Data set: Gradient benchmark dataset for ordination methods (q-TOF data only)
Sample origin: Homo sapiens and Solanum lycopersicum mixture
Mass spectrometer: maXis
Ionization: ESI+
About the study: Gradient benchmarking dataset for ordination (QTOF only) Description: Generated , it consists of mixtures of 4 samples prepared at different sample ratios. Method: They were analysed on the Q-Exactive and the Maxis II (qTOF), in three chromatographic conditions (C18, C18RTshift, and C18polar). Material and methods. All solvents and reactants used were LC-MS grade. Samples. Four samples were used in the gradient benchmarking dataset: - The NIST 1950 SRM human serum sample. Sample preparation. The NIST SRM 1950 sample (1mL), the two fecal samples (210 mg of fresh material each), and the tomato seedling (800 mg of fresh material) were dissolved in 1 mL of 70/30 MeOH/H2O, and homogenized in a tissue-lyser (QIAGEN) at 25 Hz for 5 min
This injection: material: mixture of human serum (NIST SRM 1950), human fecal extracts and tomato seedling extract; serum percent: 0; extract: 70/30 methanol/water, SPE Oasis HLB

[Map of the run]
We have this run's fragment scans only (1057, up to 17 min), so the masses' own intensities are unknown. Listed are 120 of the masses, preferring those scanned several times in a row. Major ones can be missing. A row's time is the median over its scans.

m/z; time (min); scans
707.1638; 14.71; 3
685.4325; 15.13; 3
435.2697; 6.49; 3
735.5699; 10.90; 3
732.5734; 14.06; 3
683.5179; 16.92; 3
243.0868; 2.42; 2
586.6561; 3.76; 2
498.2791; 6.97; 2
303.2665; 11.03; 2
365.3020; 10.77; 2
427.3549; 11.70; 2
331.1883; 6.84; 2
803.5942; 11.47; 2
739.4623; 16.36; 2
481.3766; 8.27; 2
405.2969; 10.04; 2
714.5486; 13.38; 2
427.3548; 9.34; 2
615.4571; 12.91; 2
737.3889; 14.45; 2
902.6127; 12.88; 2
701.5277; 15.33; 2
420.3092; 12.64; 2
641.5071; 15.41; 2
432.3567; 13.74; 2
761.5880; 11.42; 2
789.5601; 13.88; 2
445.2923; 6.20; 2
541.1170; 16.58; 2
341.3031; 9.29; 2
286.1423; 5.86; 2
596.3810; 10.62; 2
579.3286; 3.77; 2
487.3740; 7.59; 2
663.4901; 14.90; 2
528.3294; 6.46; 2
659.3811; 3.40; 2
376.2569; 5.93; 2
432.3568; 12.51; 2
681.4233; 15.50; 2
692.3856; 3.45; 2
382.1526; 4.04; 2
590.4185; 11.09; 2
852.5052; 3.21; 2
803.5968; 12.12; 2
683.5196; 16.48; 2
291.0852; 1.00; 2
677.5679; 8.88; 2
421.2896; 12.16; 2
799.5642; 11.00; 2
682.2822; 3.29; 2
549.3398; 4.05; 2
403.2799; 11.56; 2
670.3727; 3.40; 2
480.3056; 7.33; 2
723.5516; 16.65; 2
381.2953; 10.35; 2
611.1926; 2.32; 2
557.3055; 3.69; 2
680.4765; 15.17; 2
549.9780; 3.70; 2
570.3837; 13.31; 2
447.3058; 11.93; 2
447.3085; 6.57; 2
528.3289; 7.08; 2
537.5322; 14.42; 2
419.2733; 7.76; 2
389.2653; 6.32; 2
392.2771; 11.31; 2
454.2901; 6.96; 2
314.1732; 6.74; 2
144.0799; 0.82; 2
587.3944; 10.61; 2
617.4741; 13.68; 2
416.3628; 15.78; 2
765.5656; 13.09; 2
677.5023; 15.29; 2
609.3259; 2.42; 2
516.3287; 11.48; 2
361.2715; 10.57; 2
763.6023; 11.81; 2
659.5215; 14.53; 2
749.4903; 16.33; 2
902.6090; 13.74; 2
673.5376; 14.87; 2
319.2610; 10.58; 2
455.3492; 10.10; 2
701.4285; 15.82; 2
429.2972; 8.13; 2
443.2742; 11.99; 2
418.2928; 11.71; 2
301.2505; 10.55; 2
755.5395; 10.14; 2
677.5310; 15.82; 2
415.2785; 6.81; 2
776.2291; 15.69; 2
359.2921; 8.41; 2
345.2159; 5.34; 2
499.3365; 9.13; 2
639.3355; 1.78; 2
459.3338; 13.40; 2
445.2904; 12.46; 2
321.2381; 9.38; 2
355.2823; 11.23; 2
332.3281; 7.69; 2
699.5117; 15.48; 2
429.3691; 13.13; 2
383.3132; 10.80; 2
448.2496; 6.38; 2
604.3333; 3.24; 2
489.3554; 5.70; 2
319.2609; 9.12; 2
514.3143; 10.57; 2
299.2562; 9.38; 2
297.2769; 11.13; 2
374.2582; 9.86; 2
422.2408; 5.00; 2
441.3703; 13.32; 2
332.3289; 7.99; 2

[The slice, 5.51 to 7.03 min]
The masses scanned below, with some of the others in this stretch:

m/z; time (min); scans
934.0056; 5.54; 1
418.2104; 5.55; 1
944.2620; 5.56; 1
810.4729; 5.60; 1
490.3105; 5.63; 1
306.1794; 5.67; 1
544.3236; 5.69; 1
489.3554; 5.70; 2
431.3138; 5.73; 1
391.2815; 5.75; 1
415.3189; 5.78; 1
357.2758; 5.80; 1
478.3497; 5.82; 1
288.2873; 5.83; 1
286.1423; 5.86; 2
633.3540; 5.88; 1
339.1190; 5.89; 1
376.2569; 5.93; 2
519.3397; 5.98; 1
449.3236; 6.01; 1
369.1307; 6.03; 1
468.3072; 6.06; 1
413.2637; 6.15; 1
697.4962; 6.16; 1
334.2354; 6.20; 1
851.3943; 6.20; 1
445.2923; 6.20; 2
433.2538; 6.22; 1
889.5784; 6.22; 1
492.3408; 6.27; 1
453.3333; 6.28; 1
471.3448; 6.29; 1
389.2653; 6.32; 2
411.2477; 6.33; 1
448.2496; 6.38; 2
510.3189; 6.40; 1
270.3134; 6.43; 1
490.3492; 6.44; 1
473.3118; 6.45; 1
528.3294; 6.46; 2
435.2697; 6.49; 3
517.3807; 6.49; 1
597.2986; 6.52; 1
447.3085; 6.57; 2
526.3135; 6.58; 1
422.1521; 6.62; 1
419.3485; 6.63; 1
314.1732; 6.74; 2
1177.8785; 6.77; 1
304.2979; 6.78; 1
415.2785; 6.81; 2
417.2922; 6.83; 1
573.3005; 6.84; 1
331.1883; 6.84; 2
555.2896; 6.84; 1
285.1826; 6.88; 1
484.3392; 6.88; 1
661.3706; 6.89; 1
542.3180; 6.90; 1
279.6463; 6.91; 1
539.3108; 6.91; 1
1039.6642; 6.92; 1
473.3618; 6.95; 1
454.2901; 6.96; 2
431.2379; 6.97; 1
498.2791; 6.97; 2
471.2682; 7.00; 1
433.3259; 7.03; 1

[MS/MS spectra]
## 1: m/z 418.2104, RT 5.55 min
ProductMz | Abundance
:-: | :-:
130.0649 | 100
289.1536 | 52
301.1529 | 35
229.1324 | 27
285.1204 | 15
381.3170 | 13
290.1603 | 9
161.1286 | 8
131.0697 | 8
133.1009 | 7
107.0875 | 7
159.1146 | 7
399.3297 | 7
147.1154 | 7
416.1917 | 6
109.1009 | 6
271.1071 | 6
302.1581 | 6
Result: C25H28N3O3+; most likely C25H27N3O3 as [M+H]+. No structure assigned. Estimated probability 0.90.
Assigned peaks: 109.1009 = C8H13+ | 130.0649 = C9H8N+ | 133.1009 = C10H13+ | 161.1286 = C7H17N2O2+ | 229.1324 = C14H17N2O+ (C11H11NO2 lost) | 271.1071 = C15H15N2O3+ (C10H13N lost) | 289.1536 = C16H21N2O3+ (C9H7N lost) | 301.1529 = C17H21N2O3+ (C8H7N lost)

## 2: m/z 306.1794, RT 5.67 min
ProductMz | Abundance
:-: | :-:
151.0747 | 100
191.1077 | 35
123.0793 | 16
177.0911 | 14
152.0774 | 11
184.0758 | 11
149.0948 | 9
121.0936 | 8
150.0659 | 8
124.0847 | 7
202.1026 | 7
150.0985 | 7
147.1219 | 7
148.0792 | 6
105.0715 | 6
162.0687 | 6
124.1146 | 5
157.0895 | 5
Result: C16H24N3O3+; most likely C16H23N3O3 as [M+H]+. No structure assigned. Estimated probability 0.77.
Assigned peaks: 123.0793 = C8H11O+ (C8H13N3O2 lost) | 150.0659 = C7H8N3O+ (C9H16O2 lost) | 151.0747 = C9H11O2+ (C7H13N3O lost) | 177.0911 = C11H13O2+ (C5H11N3O lost)

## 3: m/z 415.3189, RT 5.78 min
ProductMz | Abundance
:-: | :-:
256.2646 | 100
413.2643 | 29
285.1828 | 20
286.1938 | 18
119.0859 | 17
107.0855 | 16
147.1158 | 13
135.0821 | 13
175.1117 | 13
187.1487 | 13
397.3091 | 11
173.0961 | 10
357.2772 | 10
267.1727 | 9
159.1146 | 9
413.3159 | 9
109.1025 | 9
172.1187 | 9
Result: Ion formula probably C27H43O3+.

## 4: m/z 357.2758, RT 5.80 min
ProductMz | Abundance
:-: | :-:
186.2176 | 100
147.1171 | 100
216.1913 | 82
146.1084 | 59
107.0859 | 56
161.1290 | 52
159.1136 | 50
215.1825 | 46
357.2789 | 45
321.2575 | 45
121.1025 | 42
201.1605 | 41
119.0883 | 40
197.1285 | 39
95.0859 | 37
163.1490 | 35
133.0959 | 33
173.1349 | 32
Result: Ion formula probably C24H37O2+.

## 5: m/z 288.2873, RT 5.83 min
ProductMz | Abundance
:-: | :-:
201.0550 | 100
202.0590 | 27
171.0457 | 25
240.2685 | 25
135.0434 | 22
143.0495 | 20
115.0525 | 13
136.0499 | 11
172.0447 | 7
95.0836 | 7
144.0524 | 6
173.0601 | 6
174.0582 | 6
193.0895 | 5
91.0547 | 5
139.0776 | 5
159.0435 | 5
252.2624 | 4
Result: Ion formula probably C17H38NO2+. A better scan would help confirm this. Much of the strong signal is not assigned to this ion.

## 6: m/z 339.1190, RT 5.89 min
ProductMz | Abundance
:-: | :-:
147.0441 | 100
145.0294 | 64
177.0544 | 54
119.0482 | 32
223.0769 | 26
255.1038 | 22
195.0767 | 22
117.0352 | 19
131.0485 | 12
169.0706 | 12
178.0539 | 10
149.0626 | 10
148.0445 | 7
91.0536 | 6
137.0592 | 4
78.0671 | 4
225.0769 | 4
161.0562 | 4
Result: [M+H]+ of C20H18O5; best candidate, uncertain: Demethoxycurcumin, COc1cc(C=CC(=O)CC(=O)C=Cc2ccc(O)cc2)ccc1O. A better scan would help confirm this. Estimated probability 0.65.
Chance of each structure for C20H18O5 [M+H]+: Demethoxycurcumin, COc1cc(C=CC(=O)CC(=O)C=Cc2ccc(O)cc2)ccc1O 0.65 | not listed 0.35
Assigned peaks: 91.0536 = C7H7+ | 119.0482 = C8H7O+ | 131.0485 = C9H7O+ | 137.0592 = C8H9O2+ | 147.0441 = C9H7O2+ (C11H12O3 lost) | 177.0544 = C10H9O3+ (C10H10O2 lost)

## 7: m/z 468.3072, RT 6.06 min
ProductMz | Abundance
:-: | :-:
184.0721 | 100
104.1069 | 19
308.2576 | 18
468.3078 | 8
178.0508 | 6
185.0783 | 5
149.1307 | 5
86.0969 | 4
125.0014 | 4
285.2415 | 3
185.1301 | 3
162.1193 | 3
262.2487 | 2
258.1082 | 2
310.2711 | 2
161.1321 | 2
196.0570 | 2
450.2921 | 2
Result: Lipid: LPC 14:0 (C22H46NO7P, [M+H]+).
Assigned peaks: 86.0969 = C5H12N+ | 104.1069 = C5H14NO+ | 184.0721 = C5H15NO4P+ | 308.2576 = C19H34NO2+ | 468.3078 = precursor

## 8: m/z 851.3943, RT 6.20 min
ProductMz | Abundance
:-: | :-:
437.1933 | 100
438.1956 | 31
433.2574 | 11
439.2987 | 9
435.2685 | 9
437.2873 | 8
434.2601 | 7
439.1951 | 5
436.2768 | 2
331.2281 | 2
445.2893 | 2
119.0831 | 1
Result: Ion formula probably C48H60NaO12+. Estimated probability 0.79.
Assigned peaks: 433.2574 = C25H37O6+ | 435.2685 = C32H35O+ | 439.1951 = C22H31O9+ | 439.2987 = C32H39O+

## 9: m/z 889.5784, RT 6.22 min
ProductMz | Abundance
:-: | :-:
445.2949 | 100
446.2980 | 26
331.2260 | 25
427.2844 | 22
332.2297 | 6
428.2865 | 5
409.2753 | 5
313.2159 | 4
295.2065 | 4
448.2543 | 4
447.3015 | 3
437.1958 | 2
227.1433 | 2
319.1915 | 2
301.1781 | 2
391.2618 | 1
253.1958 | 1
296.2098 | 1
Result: Ion formula probably C54H81O10+. Estimated probability 0.77.
Assigned peaks: 313.2159 = C21H29O2+ | 331.2260 = C21H31O3+ | 427.2844 = C27H39O4+ | 445.2949 = C27H41O5+

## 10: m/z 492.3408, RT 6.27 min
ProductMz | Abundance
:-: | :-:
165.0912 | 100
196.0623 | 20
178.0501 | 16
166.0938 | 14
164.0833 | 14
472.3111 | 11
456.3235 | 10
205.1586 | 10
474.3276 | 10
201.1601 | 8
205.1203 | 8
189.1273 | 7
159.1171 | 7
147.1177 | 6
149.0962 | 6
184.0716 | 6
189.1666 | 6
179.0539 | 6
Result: Fragments with one fitting formula: 165.0912 C10H13O2+, 159.1171 C12H15+, 149.0962 C10H13O+. Ranked ion formulas (unconfirmed): C27H46N3O5+ 0.45.

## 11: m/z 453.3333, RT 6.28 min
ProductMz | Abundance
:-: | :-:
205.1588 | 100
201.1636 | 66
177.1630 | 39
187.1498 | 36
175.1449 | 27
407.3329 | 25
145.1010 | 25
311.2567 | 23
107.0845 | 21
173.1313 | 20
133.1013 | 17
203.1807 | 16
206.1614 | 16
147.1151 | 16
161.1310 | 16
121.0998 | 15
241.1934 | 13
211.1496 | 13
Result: Composition C30H45O3+; not identified further. Estimated probability 1.00. Likely class: Prenol lipids.
Chance of each structure for C30H48O5 [M+H-2H2O]+: euscaphic acid, CC1CCC2(C(=O)O)CCC3(C)C(=CCC4C5(C)CC(O)C(O)C(C)(C)C5CCC43C)C2C1(C)O 0.28 | not listed 0.72
Assigned peaks: 107.0845 = C8H11+ | 133.1013 = C10H13+ | 145.1010 = C11H13+ | 173.1313 = C13H17+ | 177.1630 = C13H21+ | 201.1636 = C15H21+ | 205.1588 = C14H21O+ | 311.2567 = C19H35O3+ (C11H10 lost)

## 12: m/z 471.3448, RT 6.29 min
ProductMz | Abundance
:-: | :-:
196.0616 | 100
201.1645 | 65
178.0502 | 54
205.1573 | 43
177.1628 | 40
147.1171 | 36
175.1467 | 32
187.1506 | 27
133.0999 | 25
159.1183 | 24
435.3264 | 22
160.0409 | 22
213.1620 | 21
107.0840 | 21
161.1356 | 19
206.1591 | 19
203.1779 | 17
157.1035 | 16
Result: Composition C30H47O4+; not identified further.

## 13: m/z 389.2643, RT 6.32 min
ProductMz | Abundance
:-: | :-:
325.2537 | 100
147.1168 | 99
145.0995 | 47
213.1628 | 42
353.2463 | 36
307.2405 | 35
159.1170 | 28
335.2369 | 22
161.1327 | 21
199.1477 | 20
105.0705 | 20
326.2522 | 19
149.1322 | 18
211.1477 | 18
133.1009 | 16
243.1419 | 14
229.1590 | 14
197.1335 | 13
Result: Composition C24H37O4+; not identified further. Estimated probability 1.00. Likely class: Steroids and steroid derivatives.
Assigned peaks: 105.0705 = C8H9+ | 133.1009 = C10H13+ | 147.1168 = C11H15+ | 149.1322 = C11H17+ | 159.1170 = C12H15+ | 161.1327 = C12H17+ | 199.1477 = C15H19+ (C9H18O4 lost) | 211.1477 = C16H19+ (C8H18O4 lost) | 213.1628 = C16H21+ (C8H16O4 lost) | 229.1590 = C16H21O+ (C8H16O3 lost) | 307.2405 = C23H31+ | 335.2369 = C24H31O+ (3 H2O lost) | 353.2463 = C24H33O2+ (2 H2O lost)

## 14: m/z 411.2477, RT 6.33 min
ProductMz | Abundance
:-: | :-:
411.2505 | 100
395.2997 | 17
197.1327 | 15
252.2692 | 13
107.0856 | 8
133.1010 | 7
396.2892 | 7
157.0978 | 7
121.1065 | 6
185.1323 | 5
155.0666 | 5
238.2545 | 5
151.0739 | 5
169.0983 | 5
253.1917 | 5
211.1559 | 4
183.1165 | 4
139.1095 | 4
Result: Ion formula probably C24H36NaO4+.

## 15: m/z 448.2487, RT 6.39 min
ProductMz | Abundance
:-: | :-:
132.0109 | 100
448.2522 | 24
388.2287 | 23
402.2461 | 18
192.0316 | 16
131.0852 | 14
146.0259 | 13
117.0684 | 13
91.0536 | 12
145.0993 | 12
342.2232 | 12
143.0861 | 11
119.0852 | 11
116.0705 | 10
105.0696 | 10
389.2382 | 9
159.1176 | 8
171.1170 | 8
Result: Neutral losses: CH2O2 to 402.2461, C2H4O2 to 388.2287. Fragments with one fitting formula: 171.1170 C13H15+, 131.0852 C10H11+, 119.0852 C9H11+, 116.0705 C5H10NO2+, 105.0696 C8H9+, 91.0536 C7H7+.

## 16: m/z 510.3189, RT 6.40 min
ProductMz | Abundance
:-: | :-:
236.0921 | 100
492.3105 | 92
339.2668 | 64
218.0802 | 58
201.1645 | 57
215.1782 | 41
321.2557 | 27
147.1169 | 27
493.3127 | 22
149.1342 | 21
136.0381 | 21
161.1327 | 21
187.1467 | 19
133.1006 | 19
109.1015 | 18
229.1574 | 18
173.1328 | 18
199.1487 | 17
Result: Ion formula probably C31H44NO5+. Estimated probability 0.70.
Chance of each structure for C31H45NO6 [M+H-H2O]+: CC(CCC(=O)Nc1ccc(O)c(C(=O)O)c1)C1CCC2C3CCC4CC(O)CCC4(C)C3CC(O)C12C (in silico) 0.20 | not listed 0.80
Assigned peaks: 109.1015 = C8H13+ | 133.1006 = C10H13+ | 136.0381 = C7H6NO2+ | 147.1169 = C11H15+ | 161.1327 = C12H17+ | 173.1328 = C13H17+ | 187.1467 = C14H19+ | 215.1782 = C16H23+ | 218.0802 = C12H12NO3+ | 229.1574 = C16H21O+ | 236.0921 = C12H14NO4+ | 321.2557 = C24H33+ (C7H11NO5 lost) | 339.2668 = C24H35O+ (C7H9NO4 lost) | 492.3105 = C31H42NO4+ (H2O lost)

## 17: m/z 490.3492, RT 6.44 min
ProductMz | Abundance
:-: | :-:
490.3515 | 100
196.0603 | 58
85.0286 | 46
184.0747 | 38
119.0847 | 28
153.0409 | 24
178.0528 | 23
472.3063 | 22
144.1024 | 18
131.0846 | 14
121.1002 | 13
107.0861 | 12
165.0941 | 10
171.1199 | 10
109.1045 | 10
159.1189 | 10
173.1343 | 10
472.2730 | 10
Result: Fragments with one fitting formula: 131.0846 C10H11+, 121.1002 C9H13+, 119.0847 C9H11+, 85.0286 C4H5O2+.

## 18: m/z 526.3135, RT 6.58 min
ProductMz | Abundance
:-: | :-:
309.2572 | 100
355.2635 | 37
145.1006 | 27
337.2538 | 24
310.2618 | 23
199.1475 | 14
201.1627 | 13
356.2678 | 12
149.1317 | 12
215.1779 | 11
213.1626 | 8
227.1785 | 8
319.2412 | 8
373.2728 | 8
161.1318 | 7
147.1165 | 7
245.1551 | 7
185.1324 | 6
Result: C28H48NO6S+ fits the precursor's mass; [M+H]+ of C28H47NO6S. Structure not assigned.
Assigned peaks: 145.1006 = C11H13+ | 147.1165 = C11H15+ | 149.1317 = C11H17+ | 161.1318 = C12H17+ | 185.1324 = C14H17+ | 199.1475 = C15H19+ | 201.1627 = C15H21+ | 213.1626 = C16H21+ | 227.1785 = C17H23+ | 309.2572 = C23H33+ | 337.2538 = C21H37OS+ (C7H11NO5 lost) | 355.2635 = C24H35O2+ | 373.2728 = C24H37O3+ (C4H11NO3S lost)

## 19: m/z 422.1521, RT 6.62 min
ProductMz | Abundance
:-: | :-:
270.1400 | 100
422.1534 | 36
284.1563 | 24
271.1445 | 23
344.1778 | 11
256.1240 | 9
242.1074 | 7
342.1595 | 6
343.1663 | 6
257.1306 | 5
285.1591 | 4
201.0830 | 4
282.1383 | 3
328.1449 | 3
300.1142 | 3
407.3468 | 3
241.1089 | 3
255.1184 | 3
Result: [M+H]+ of C20H24FN3O4S; a weak lead is CC(C)c1nc(N(C)S(C)(=O)=O)nc(-c2ccc(F)cc2)c1C=CC1OCCO1 or something close to it. Estimated probability 0.52.
Assigned peaks: 242.1074 = C14H13FN3+ (C6H12O4S lost) | 256.1240 = C15H15FN3+ (C5H10O4S lost) | 257.1306 = C12H21N2O2S+ (C8H4FNO2 lost) | 270.1400 = C16H17FN3+ (C4H8O4S lost) | 342.1595 = C19H21FN3O2+ (CH4O2S lost) | 344.1778 = C19H23FN3O2+ (CH2O2S lost) | 422.1534 = precursor

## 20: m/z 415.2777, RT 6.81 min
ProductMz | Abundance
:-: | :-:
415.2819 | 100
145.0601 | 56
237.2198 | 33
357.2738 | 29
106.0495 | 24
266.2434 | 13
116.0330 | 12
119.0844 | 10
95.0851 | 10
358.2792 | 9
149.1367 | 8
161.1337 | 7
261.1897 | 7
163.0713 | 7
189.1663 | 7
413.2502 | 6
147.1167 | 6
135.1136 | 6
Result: Ion formula probably C24H40NaO4+. A better scan would help confirm this.

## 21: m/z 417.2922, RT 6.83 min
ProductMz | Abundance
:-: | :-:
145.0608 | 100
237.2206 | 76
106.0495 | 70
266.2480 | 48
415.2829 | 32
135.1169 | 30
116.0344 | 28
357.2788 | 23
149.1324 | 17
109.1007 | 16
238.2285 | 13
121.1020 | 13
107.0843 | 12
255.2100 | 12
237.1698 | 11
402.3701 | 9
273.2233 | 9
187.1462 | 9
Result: C21H41N2O6+; most likely C21H40N2O6 as [M+H]+. No structure assigned. Estimated probability 0.91.
Chance of each structure for C21H40N2O6 [M+H]+: CCCCCCCCCCCCCC(O)CC(=O)NCC(=O)NC(CO)C(=O)O (in silico) 0.13 | CC(C)CCCCCCCCCCC(O)CC(=O)NCC(=O)NC(CO)C(=O)O (in silico) 0.07 | not listed 0.80
Assigned peaks: 106.0495 = C3H8NO3+ | 109.1007 = C8H13+ | 116.0344 = C4H6NO3+ | 135.1169 = C10H15+ | 145.0608 = C5H9N2O3+ | 149.1324 = C11H17+ | 237.1698 = C11H25O5+ (C10H16N2O lost) | 237.2206 = C16H29O+ (C5H12N2O5 lost) | 255.2100 = C19H27+ | 266.2480 = C17H32NO+ (C4H9NO5 lost)

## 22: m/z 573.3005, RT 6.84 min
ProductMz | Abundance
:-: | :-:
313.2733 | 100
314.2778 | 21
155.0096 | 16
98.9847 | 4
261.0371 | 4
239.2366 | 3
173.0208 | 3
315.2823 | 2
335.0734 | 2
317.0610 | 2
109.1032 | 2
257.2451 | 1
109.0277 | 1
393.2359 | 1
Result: Probably LPI 16:0, C25H49O12P, as [M+H]+. Estimated probability 0.90.
Assigned peaks: 155.0096 = C3H8O5P+ | 313.2733 = C19H37O3+

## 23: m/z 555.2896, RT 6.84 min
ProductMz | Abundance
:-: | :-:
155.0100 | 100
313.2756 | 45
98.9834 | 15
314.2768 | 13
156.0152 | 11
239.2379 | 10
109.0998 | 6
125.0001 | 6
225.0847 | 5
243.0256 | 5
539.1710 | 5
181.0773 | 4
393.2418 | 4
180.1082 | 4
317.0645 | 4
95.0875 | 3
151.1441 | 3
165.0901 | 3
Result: Comes out with scan 22, and together they fit one molecule, C25H49O12P, as [M+H]+ there and [M+H-H2O]+ here. Probably LPI 16:0, C25H49O12P, as [M+H-H2O]+. A better scan would help confirm this. Estimated probability 0.70.
Assigned peaks: 98.9834 = H4O4P+ | 125.0001 = C2H6O4P+ | 155.0100 = C3H8O5P+ | 243.0256 = C6H12O8P+

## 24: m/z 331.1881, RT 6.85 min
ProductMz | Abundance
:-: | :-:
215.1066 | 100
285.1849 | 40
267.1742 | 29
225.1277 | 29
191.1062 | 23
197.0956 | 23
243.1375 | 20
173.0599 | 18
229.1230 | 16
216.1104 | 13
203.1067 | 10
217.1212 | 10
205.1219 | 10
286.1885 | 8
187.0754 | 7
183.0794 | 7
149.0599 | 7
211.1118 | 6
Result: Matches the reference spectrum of carnosol. Formula C20H26O4, ion [M+H]+, structure CC(C)c1cc2c(c(O)c1O)C13CCCC(C)(C)C1CC2OC3=O. Compound class: Prenol lipids.
Assigned peaks: 149.0599 = C9H9O2+ (C11H18O2 lost) | 173.0599 = C11H9O2+ (C9H18O2 lost) | 183.0794 = C13H11O+ (C7H16O3 lost) | 187.0754 = C12H11O2+ (C8H16O2 lost) | 191.1062 = C12H15O2+ (C8H12O2 lost) | 197.0956 = C14H13O+ (C6H14O3 lost) | 203.1067 = C13H15O2+ (C7H12O2 lost) | 205.1219 = C13H17O2+ (C7H10O2 lost) | 211.1118 = C15H15O+ (C5H12O3 lost) | 215.1066 = C14H15O2+ (C6H12O2 lost) | 217.1212 = C14H17O2+ (C6H10O2 lost) | 225.1277 = C16H17O+ (C4H10O3 lost) | 243.1375 = C16H19O2+ (C4H8O2 lost) | 267.1742 = C19H23O+ (CH2O2 + H2O lost) | 285.1849 = C19H25O2+ (CH2O2 lost)

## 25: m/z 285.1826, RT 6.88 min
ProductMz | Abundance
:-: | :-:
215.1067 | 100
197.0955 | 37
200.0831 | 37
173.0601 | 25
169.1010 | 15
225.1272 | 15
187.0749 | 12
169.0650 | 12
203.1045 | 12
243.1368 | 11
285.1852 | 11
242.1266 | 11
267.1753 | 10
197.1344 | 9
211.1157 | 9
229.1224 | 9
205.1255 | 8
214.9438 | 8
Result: Composition C19H25O2+; not identified further. Possibly formed in the source. Estimated probability 1.00.
Assigned peaks: 169.0650 = C12H9O+ (C7H16O lost) | 169.1010 = C13H13+ (C6H12O2 lost) | 173.0601 = C11H9O2+ (C8H16 lost) | 187.0749 = C12H11O2+ (C7H14 lost) | 197.0955 = C14H13O+ (C5H12O lost) | 200.0831 = C13H12O2+• | 215.1067 = C14H15O2+ (C5H10 lost) | 225.1272 = C16H17O+ (C3H8O lost) | 229.1224 = C15H17O2+ (C4H8 lost) | 243.1368 = C16H19O2+ (C3H6 lost) | 285.1852 = precursor

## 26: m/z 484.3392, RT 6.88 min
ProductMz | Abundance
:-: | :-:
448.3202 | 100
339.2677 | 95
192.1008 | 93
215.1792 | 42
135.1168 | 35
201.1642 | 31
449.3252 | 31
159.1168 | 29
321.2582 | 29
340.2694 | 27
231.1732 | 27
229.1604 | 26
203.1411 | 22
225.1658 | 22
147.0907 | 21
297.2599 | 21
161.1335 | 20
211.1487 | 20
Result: C30H46NO4+; most likely C30H45NO4 as [M+H]+. No structure assigned. Estimated probability 0.94. Likely class: Steroids and steroid derivatives.
Chance of each structure for C30H45NO4 [M+H]+: CC(CCC(=O)Nc1ccccc1O)C1CCC2C3CCC4CC(O)CCC4(C)C3CC(O)C12C (in silico) 0.13 | not listed 0.87
Assigned peaks: 135.1168 = C10H15+ | 159.1168 = C12H15+ | 192.1008 = C11H14NO2+ | 201.1642 = C15H21+ | 211.1487 = C16H19+ | 215.1792 = C16H23+ | 231.1732 = C16H23O+ | 321.2582 = C24H33+ (C6H13NO4 lost) | 339.2677 = C24H35O+ (C6H11NO3 lost) | 448.3202 = C30H42NO2+ (2 H2O lost)

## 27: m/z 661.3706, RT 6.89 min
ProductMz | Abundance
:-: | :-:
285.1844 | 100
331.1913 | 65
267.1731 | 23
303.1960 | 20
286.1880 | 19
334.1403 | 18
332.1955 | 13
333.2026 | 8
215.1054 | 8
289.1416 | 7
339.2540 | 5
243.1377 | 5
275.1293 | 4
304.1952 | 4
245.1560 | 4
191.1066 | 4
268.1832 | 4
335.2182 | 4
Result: Appears at about the same time as scan 24, and together they fit one molecule, C20H26O4, as [M+H]+ there and [2M+H]+ here. So this ion is probably C40H53O8+.
Assigned peaks: 191.1066 = C12H15O2+ | 215.1054 = C14H15O2+ | 243.1377 = C16H19O2+ | 267.1731 = C19H23O+ | 285.1844 = C19H25O2+ | 289.1416 = C17H21O4+ | 303.1960 = C19H27O3+ | 331.1913 = C20H27O4+ | 334.1403 = C18H22O6+•

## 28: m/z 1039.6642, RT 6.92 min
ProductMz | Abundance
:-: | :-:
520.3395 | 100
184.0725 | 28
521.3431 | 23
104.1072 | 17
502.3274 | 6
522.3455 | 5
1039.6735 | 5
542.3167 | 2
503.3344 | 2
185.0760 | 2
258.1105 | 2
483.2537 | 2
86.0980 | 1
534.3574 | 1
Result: Ion formula probably C52H101N2O14P2+. Much of the strong signal is not assigned to this ion.

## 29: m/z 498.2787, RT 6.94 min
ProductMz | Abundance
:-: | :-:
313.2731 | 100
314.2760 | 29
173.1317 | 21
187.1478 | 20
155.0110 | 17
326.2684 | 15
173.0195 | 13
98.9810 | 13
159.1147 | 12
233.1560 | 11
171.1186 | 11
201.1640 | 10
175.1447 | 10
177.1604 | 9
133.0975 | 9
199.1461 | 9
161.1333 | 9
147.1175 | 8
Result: Probably LPS 16:0, C22H44NO9P, as [M+H]+. Estimated probability 0.76.
Assigned peaks: 155.0110 = C3H8O5P+ | 173.1317 = C13H17+ | 187.1478 = C14H19+ | 201.1640 = C15H21+ | 313.2731 = C19H37O3+ (C3H8NO6P lost) | 326.2684 = C19H36NO3+ (C3H9O6P lost)

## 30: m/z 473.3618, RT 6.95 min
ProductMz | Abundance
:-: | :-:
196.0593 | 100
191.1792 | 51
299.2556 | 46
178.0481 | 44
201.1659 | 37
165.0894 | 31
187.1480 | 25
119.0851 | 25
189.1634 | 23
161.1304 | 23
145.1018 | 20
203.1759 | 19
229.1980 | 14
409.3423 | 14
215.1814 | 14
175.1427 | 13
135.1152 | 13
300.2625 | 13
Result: C30H49O4+; most likely C30H48O4 as [M+H]+. No structure assigned.

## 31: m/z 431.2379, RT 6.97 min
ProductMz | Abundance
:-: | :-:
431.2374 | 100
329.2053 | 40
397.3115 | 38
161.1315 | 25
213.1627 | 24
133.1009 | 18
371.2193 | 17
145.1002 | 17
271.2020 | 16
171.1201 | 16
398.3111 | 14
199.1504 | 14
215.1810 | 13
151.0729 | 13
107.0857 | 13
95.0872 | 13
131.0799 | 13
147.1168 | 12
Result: Ion formula probably C23H36NaO6+.

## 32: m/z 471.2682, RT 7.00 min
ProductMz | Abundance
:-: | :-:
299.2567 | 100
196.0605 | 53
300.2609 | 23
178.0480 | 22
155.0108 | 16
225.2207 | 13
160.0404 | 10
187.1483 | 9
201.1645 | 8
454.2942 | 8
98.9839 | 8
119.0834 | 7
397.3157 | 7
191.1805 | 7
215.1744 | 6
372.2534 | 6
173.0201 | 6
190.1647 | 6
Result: Probably LPG 15:0, C21H43O9P, as [M+H]+. Estimated probability 0.86.
Assigned peaks: 98.9839 = H4O4P+ | 155.0108 = C3H8O5P+ | 173.0201 = C3H10O6P+ | 187.1483 = C14H19+ | 225.2207 = C15H29O+ | 299.2567 = C18H35O3+ (C3H9O6P lost)

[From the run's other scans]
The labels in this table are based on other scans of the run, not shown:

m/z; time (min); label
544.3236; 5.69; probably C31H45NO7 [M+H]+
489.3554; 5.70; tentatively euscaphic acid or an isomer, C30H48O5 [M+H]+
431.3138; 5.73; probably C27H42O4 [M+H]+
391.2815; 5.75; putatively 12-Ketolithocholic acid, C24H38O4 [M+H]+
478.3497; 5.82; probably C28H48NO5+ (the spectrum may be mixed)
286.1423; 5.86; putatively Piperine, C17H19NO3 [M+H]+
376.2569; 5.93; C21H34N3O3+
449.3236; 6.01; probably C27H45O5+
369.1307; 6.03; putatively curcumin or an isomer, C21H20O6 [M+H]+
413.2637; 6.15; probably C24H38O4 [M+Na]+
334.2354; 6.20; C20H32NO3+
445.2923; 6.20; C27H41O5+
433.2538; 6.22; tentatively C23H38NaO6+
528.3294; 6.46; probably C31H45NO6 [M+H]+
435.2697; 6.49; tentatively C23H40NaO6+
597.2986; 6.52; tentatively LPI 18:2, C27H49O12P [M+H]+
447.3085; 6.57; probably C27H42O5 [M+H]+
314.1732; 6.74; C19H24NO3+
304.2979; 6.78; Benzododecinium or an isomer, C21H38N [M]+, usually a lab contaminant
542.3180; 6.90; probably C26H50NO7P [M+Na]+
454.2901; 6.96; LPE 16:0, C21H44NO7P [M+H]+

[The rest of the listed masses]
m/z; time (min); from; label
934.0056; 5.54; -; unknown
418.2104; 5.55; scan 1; probably C25H27N3O3 [M+H]+
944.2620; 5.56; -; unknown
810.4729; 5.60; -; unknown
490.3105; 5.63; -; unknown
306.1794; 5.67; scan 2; probably C16H23N3O3 [M+H]+
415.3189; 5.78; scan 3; tentatively C27H43O3+
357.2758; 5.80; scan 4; tentatively C24H37O2+
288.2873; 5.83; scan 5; tentatively C17H38NO2+ (the spectrum may be mixed)
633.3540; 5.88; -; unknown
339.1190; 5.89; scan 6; tentatively Demethoxycurcumin, C20H18O5 [M+H]+
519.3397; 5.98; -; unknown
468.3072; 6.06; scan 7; LPC 14:0, C22H46NO7P [M+H]+
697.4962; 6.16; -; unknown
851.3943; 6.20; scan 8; tentatively C48H60NaO12+
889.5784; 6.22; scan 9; tentatively C54H81O10+
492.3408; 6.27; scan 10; unknown
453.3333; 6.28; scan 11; C30H45O3+
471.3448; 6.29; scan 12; probably C30H47O4+
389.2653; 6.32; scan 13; C24H37O4+
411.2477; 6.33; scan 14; tentatively C24H36NaO4+
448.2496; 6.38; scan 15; unknown
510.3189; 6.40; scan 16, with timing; probably [M+H-H2O]+ of the molecule that gives 528.3294 (C31H45NO6)
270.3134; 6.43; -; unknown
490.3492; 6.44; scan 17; unknown
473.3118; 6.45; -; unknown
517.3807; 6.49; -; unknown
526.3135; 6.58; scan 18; probably C28H47NO6S [M+H]+
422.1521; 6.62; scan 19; tentatively CC(C)c1nc(N(C)S(C)(=O)=O)nc(-c2ccc(F)cc2)c1C=CC1OCCO1 or an isomer, C20H24FN3O4S [M+H]+
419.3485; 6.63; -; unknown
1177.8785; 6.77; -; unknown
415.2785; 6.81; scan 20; tentatively C24H40NaO4+
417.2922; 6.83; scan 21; probably C21H40N2O6 [M+H]+
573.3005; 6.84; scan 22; likely LPI 16:0, C25H49O12P [M+H]+
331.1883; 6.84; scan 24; putatively carnosol, C20H26O4 [M+H]+
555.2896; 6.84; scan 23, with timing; probably [M+H-H2O]+ of the molecule that gives 573.3005 (likely LPI 16:0)
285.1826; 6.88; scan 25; C19H25O2+
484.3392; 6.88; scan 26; probably C30H45NO4 [M+H]+
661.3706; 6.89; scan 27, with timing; probably [2M+H]+ of the molecule that gives 331.1883 (putatively carnosol)
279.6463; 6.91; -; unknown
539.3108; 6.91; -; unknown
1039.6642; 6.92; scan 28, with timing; probably [2M+H]+ of the molecule that gives 542.3180 (C26H50NO7P)
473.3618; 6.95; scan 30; probably C30H48O4 [M+H]+
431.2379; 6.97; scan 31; tentatively C23H36NaO6+
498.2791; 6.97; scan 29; likely LPS 16:0, C22H44NO9P [M+H]+
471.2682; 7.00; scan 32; likely LPG 15:0, C21H43O9P [M+H]+
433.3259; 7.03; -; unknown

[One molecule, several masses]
- At 6.46 min, 2 masses probably come from one molecule, C31H45NO6: 528.3294 [M+H]+ and 510.3189 [M+H-H2O]+.
- At 6.84 min, 2 masses probably come from one molecule, likely LPI 16:0 (C25H49O12P): 573.3005 [M+H]+ and 555.2896 [M+H-H2O]+.
- At 6.84 min, 2 masses probably come from one molecule, putatively carnosol (C20H26O4): 331.1883 [M+H]+ and 661.3706 [2M+H]+.
- At 6.90 min, 2 masses probably come from one molecule, C26H50NO7P: 542.3180 [M+Na]+ and 1039.6642 [2M+H]+.